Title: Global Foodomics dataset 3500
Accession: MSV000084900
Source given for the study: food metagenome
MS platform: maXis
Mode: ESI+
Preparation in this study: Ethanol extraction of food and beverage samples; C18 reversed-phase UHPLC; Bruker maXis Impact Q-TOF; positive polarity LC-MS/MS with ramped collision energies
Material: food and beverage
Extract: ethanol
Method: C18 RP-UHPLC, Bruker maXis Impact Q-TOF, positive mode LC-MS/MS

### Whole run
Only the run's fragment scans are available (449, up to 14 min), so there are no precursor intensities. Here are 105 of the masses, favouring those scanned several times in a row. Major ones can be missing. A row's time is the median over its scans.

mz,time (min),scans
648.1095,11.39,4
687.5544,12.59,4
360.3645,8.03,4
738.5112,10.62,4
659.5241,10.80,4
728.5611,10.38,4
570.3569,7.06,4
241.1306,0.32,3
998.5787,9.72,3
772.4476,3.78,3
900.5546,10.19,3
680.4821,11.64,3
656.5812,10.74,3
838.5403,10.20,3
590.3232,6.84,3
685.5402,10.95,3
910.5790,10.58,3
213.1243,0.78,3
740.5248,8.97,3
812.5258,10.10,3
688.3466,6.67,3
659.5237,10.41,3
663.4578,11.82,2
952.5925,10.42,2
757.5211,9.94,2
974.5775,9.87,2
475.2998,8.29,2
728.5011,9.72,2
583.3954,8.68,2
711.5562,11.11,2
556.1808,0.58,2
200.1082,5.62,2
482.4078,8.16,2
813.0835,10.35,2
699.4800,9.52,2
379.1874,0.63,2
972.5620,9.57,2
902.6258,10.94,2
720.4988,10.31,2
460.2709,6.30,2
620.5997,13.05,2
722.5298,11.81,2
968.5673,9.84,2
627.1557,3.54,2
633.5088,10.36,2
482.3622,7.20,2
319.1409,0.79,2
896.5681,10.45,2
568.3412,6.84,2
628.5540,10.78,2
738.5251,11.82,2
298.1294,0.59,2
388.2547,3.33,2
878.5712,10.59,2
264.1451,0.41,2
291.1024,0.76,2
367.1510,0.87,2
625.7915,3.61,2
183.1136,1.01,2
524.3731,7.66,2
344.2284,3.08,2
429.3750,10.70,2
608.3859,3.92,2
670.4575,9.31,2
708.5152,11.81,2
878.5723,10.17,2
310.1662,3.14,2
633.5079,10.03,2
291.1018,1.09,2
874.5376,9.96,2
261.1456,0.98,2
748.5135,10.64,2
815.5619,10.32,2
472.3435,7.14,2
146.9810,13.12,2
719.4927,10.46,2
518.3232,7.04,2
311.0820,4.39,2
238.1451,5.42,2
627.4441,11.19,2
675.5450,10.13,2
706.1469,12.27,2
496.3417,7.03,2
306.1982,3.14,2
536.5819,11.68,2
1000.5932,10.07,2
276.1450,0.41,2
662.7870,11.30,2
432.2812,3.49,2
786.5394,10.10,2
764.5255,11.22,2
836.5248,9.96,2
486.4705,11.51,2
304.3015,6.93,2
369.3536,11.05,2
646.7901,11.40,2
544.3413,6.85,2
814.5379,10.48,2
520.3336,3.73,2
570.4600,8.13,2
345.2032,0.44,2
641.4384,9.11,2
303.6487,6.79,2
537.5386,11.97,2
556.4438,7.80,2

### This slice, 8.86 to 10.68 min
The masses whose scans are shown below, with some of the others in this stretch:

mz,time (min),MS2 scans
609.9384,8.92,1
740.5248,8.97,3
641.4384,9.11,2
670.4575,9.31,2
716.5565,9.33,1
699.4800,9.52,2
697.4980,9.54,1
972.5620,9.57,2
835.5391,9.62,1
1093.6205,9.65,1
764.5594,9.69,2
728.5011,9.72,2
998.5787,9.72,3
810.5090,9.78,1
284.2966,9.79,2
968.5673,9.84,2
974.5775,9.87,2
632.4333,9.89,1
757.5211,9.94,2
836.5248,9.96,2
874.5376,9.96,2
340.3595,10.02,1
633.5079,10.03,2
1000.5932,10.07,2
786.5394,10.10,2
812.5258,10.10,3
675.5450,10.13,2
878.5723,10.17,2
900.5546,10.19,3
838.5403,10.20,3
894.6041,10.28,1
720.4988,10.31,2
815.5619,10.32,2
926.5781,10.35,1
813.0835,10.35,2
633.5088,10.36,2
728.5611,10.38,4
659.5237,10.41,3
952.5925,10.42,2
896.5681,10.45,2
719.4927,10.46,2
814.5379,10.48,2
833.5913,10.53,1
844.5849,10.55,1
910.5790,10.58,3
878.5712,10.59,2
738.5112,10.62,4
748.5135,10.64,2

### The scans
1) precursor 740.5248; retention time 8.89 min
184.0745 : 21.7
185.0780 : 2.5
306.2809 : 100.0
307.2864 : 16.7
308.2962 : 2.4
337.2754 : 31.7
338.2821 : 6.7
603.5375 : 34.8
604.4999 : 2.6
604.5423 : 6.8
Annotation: Tentatively LNAPE 18:2/N-18:2, CCCCCC=CCC=CCCCCCCCC(=O)NCCOP(=O)(O)OCC(O)COC(=O)CCCCCCCC=CCC=CCCCCC or a related isomer (C41H74NO8P, [M+H]+). Likely class: Glycerophospholipids.
Annotated peaks: m/z 184.0745 C5H15NO4P+; m/z 306.2809 C20H36NO+; m/z 337.2754 C21H37O3+; m/z 338.2821 C17H41NO3P+; m/z 603.5375 C39H71O4+ loss of C2H4NO4P

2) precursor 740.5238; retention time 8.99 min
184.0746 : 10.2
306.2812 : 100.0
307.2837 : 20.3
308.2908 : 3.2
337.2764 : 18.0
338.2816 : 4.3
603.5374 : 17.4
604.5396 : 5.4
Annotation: Tentatively LNAPE 18:2/N-18:2, CCCCCC=CCC=CCCCCCCCC(=O)NCCOP(=O)(O)OCC(O)COC(=O)CCCCCCCC=CCC=CCCCCC or a related isomer (C41H74NO8P, [M+H]+). Likely class: Glycerophospholipids.
Annotated peaks: m/z 184.0746 C5H15NO4P+; m/z 306.2812 C20H36NO+; m/z 337.2764 C21H37O3+; m/z 603.5374 C39H71O4+ loss of C2H4NO4P

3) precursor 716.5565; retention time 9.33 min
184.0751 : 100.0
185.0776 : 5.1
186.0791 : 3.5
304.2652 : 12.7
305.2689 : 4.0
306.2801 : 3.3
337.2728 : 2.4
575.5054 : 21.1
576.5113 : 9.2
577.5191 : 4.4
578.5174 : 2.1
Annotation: Likely formula C40H78NO7P ([M+H]+, ion C40H79NO7P+). Likely class: Glycerophospholipids.
Annotated peaks: m/z 184.0751 C5H15NO4P+; m/z 304.2652 C20H34NO+; m/z 575.5054 C37H67O4+; m/z 577.5191 C37H69O4+ loss of C3H10NO3P

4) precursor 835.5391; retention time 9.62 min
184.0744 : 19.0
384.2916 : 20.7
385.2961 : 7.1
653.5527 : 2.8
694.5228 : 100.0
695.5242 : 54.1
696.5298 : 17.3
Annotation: Ion formula probably C43H80O13P+. A better scan would help confirm this.

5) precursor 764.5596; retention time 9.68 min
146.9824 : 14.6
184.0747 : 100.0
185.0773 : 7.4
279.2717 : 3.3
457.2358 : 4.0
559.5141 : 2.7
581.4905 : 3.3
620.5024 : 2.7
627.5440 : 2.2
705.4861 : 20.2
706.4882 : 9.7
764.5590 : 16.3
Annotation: Ion formula probably C42H80NNaO7P+.
Annotated peaks: m/z 146.9824 C2H5NaO4P+; m/z 705.4861 C39H71NaO7P+ loss of C3H9N; m/z 764.5590 C42H80NNaO7P+ (precursor)

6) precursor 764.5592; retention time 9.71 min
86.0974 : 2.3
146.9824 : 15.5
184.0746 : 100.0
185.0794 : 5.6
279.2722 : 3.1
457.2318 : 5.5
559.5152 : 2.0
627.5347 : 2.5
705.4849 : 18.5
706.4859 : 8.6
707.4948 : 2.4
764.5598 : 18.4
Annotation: Ion formula probably C42H80NNaO7P+.
Annotated peaks: m/z 146.9824 C2H5NaO4P+; m/z 705.4849 C39H71NaO7P+ loss of C3H9N; m/z 764.5598 C42H80NNaO7P+ (precursor)

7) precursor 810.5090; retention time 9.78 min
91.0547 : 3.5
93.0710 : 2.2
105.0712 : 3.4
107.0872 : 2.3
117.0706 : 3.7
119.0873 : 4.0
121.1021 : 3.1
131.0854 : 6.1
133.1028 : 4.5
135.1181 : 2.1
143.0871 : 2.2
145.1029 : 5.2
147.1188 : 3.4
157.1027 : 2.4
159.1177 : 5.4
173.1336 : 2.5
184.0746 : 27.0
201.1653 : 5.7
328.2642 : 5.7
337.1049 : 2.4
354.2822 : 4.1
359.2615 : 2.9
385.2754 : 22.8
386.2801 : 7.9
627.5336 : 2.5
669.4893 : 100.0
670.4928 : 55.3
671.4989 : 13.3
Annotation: The ion is C47H73NO8P+.

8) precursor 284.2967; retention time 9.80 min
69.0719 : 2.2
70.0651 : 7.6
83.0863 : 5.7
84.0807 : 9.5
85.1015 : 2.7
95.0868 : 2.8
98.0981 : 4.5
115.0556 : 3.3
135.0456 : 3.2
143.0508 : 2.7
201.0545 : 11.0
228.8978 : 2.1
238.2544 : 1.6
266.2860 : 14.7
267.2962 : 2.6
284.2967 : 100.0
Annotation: Likely formula C18H37NO ([M+H]+, ion C18H38NO+).
Annotated peaks: m/z 70.0651 C4H8N+; m/z 83.0863 C6H11+; m/z 84.0807 C5H10N+; m/z 85.1015 C6H13+ loss of C12H25NO; m/z 95.0868 C7H11+; m/z 238.2544 C16H32N+ loss of C2H6O; m/z 266.2860 C18H36N+ loss of H2O; m/z 284.2967 C18H38NO+ (precursor)

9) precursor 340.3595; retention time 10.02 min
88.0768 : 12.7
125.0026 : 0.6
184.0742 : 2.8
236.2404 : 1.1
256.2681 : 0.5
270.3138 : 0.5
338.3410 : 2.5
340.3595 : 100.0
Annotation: The ion is C22H46NO+. A better scan would help confirm this.
Chance of each structure for C22H45NO [M+H]+: Docosanamide, CCCCCCCCCCCCCCCCCCCCCC(N)=O 0.10; 4-octadecylmorpholine, CCCCCCCCCCCCCCCCCCN1CCOCC1 0.03; not listed 0.87
Annotated peaks: m/z 88.0768 C4H10NO+; m/z 340.3595 C22H46NO+ (precursor)

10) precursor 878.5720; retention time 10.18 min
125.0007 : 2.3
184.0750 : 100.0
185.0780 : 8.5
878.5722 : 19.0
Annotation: PC 44:12, C52H80NO8P, [M+H]+; phosphatidylcholine by its class-specific fragments.
Annotated peaks: m/z 184.0750 C5H15NO4P+; m/z 878.5722 C52H81NO8P+ (precursor)

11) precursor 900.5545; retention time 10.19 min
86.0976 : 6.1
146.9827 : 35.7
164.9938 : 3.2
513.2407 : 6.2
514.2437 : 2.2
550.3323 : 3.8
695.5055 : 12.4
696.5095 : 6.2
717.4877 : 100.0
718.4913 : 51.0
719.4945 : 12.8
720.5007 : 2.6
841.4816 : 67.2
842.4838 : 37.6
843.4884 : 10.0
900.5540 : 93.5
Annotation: Comes out with scan 10, and the two masses fit one molecule, C52H80NO8P, as [M+H]+ there and [M+Na]+ here. Probably PC 44:12, C52H80NO8P, as [M+Na]+.
Annotated peaks: m/z 86.0976 C5H12N+; m/z 146.9827 C2H5NaO4P+; m/z 841.4816 C49H71NaO8P+ loss of C3H9N; m/z 900.5540 C52H80NNaO8P+ (precursor)

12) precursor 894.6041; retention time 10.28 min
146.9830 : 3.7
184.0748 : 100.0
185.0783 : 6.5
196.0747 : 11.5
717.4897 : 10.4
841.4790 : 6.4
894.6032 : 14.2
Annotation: Ion formula probably C53H85NO8P+.
Annotated peaks: m/z 184.0748 C5H15NO4P+; m/z 196.0747 C6H15NO4P+; m/z 717.4897 C42H70O7P+ loss of C11H15NO; m/z 894.6032 C53H85NO8P+ (precursor)

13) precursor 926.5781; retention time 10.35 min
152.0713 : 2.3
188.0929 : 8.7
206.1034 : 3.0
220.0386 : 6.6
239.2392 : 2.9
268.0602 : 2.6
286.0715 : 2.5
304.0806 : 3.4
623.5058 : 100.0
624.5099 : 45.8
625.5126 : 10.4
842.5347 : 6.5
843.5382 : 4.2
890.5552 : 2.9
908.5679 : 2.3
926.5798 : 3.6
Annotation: Tentatively CCC=CCC=CCC=CCC=CCC=CCC=CCCC(=O)OC(COC(=O)CCCCCCCCCCCCCCC)COP(=O)(O)OCCNCC1(O)OCC(O)C(O)C1O or a related isomer (C49H84NO13P, [M+H]+). Likely class: Glycerophospholipids.
Annotated peaks: m/z 188.0929 C8H14NO4+; m/z 220.0386 C7H11NO5P+; m/z 842.5347 C48H77NO9P+; m/z 843.5382 C45H80O12P+ loss of C4H5NO; m/z 926.5798 C49H85NO13P+ (precursor)

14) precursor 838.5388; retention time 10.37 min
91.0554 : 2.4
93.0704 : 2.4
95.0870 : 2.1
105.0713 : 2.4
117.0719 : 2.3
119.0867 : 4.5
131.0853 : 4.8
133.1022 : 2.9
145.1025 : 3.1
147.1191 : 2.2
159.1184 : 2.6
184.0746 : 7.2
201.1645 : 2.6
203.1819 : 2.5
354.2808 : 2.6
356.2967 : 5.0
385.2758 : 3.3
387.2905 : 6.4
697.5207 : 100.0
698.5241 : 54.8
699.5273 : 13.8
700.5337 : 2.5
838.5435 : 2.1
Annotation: The ion is C49H77NO8P+.

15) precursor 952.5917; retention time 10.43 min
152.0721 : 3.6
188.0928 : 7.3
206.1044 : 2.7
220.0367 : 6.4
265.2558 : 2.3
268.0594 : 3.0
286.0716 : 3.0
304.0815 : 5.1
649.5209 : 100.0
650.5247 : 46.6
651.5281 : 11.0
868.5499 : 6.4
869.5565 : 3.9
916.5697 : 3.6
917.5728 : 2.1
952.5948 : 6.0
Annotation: Tentatively CCC=CCC=CCC=CCC=CCC=CCC=CCCC(=O)OC(COC(=O)CCCCCCCC=CCCCCCCCC)COP(=O)(O)OCCNCC1(O)OCC(O)C(O)C1O or a related isomer (C51H86NO13P, [M+H]+). Likely class: Glycerophospholipids.
Chance of each structure for C51H86NO13P [M+H]+: CCC=CCC=CCC=CCC=CCC=CCC=CCCC(=O)OC(COC(=O)CCCCCCCC=CCCCCCCCC)COP(=O)(O)OCCNCC1(O)OCC(O)C(O)C1O 0.37; CCC=CCC=CCC=CCC=CCC=CCC=CCCC(=O)OCC(COP(=O)(O)OCCNCC1(O)OCC(O)C(O)C1O)OC(=O)CCCCCCCC=CCCCCCCCC 0.10; not listed 0.53
Annotated peaks: m/z 188.0928 C8H14NO4+; m/z 868.5499 C50H79NO9P+; m/z 952.5948 C51H87NO13P+ (precursor)

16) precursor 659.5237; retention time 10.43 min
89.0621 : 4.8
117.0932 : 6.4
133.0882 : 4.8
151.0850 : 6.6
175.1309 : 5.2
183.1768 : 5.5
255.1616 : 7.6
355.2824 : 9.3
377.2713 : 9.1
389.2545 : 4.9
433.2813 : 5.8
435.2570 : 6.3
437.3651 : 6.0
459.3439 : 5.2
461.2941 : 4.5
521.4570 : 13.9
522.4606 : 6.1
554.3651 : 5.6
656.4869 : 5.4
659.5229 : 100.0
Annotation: Ion formula probably C39H72NaO6+. A better scan would help confirm this.

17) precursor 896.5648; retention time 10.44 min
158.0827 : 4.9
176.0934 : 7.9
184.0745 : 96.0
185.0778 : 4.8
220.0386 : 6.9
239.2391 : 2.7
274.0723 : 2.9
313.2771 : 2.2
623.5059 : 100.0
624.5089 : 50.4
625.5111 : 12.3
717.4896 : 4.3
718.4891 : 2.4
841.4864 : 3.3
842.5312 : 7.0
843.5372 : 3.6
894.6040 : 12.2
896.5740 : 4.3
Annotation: Ion formula probably C48H83NO12P+.
Annotated peaks: m/z 158.0827 C7H12NO3+; m/z 176.0934 C7H14NO4+; m/z 184.0745 C5H15NO4P+; m/z 220.0386 C7H11NO5P+; m/z 624.5089 C33H70NO9+; m/z 717.4896 C42H70O7P+ loss of C6H13NO5; m/z 896.5740 C48H83NO12P+ (precursor)

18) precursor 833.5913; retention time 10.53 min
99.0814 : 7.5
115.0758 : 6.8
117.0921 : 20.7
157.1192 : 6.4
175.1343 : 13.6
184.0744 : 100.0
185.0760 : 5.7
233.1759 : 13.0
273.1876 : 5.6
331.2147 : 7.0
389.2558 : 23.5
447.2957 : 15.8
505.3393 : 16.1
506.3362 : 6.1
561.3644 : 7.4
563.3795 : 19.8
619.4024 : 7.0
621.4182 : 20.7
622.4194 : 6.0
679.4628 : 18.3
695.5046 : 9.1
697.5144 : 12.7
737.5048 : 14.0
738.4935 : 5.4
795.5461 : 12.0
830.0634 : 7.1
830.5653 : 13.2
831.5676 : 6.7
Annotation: A weak lead: PC 40:7, C48H82NO8P, [M+H]+. The selected precursor is its M+1 isotope peak.

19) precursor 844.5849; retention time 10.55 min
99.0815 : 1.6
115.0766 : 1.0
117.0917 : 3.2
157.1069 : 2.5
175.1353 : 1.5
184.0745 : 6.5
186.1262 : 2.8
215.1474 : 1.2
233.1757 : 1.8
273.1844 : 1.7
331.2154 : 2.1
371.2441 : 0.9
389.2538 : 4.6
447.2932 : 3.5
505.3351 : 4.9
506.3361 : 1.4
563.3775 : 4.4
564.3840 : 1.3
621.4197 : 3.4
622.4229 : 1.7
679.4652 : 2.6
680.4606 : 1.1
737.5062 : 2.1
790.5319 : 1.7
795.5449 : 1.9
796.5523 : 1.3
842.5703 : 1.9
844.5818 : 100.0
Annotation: Ion formula probably C47H84NNaO8P+. This ion alone may not settle the call.
Annotated peaks: m/z 99.0815 C6H11O+; m/z 115.0766 C6H11O2+; m/z 117.0917 C6H13O2+; m/z 186.1262 C11H17NNa+; m/z 233.1757 C12H25O4+; m/z 273.1844 C16H26NaO2+; m/z 737.5062 C41H72NO8P+•; m/z 844.5818 C47H84NNaO8P+ (precursor)

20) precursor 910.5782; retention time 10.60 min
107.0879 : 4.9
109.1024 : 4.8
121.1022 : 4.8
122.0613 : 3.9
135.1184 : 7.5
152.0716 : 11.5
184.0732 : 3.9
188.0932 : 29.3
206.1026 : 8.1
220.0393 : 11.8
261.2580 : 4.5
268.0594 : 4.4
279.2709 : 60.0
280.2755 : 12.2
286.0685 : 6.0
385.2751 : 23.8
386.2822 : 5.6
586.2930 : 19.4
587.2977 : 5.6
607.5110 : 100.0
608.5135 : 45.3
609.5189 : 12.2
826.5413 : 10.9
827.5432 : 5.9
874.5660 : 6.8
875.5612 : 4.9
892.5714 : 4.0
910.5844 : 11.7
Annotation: Tentatively CCC=CCC=CCC=CCC=CCC=CCC=CCCC(=O)OC(COC=CCCCCCCCCCCCCCC)COP(=O)(O)OCCNCC1(O)OCC(O)C(O)C1O or a related isomer (C49H84NO12P, [M+H]+).
Annotated peaks: m/z 109.1024 C8H13+; m/z 121.1022 C9H13+; m/z 135.1184 C10H15+; m/z 152.0716 C8H10NO2+; m/z 188.0932 C8H14NO4+; m/z 206.1026 C8H16NO5+; m/z 261.2580 C19H33+; m/z 268.0594 C8H15NO7P+; m/z 279.2709 C19H35O+; m/z 386.2822 C21H41NO3P+; m/z 586.2930 C29H47O10P+•; m/z 826.5413 C48H77NO8P+; m/z 827.5432 C45H80O11P+ loss of C4H5NO; m/z 874.5660 C49H81NO10P+ loss of 2 H2O; m/z 910.5844 C49H85NO12P+ (precursor)

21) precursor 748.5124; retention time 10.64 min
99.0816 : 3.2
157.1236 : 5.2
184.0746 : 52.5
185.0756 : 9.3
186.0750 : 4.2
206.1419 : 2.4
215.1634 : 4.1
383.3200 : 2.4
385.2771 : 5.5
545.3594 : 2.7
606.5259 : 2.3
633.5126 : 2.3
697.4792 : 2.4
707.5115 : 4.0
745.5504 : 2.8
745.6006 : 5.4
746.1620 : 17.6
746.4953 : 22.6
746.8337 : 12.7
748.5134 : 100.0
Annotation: Low-mass fragments fit 157.1236 C9H17O2+, 99.0816 C6H11O+.

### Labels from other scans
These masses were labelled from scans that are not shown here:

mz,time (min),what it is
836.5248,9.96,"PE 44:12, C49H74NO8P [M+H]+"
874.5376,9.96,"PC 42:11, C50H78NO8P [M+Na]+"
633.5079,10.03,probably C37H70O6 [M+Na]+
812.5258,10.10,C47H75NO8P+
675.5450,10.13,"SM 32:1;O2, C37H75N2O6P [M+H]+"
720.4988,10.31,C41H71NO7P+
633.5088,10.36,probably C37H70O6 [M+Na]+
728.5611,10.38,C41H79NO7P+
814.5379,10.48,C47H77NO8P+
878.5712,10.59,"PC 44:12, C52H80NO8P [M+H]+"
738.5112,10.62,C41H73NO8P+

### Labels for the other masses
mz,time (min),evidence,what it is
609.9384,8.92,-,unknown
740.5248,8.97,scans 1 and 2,"tentatively LNAPE 18:2/N-18:2 or an isomer, C41H74NO8P [M+H]+"
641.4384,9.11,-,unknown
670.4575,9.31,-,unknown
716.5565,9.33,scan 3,probably C40H78NO7P [M+H]+
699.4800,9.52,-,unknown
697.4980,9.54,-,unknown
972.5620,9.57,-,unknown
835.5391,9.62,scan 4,tentatively C43H80O13P+
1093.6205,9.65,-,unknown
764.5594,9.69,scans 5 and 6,tentatively C42H80NNaO7P+
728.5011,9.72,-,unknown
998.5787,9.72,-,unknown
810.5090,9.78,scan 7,probably C47H73NO8P+
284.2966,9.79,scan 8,probably C18H37NO [M+H]+
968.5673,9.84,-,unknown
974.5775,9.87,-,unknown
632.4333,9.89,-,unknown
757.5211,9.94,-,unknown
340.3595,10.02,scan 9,probably C22H46NO+
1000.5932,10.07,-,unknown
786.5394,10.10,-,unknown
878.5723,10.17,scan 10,"PC 44:12, C52H80NO8P [M+H]+"
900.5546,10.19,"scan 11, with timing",probably [M+Na]+ of the molecule that gives 878.5723 (PC 44:12)
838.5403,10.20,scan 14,probably C49H77NO8P+
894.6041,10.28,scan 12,tentatively C53H85NO8P+
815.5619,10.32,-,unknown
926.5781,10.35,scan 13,"tentatively CCC=CCC=CCC=CCC=CCC=CCC=CCCC(=O)OC(COC(=O)CCCCCCCCCCCCCCC)COP(=O)(O)OCCNCC1(O)OCC(O)C(O)C1O or an isomer, C49H84NO13P [M+H]+"
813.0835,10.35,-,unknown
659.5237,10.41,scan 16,tentatively C39H72NaO6+
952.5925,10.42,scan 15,"tentatively CCC=CCC=CCC=CCC=CCC=CCC=CCCC(=O)OC(COC(=O)CCCCCCCC=CCCCCCCCC)COP(=O)(O)OCCNCC1(O)OCC(O)C(O)C1O or an isomer, C51H86NO13P [M+H]+"
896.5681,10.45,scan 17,tentatively C48H83NO12P+
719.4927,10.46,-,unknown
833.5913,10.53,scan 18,perhaps an isotope peak of C48H83NO8P+
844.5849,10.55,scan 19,tentatively C47H84NNaO8P+
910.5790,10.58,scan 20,"tentatively CCC=CCC=CCC=CCC=CCC=CCC=CCCC(=O)OC(COC=CCCCCCCCCCCCCCC)COP(=O)(O)OCCNCC1(O)OCC(O)C(O)C1O or an isomer, C49H84NO12P [M+H]+"
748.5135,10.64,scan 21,unknown

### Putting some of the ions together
- At 10.17 min, 2 masses probably come from one molecule, PC 44:12 (C52H80NO8P): 878.5723 [M+H]+ and 900.5546 [M+Na]+.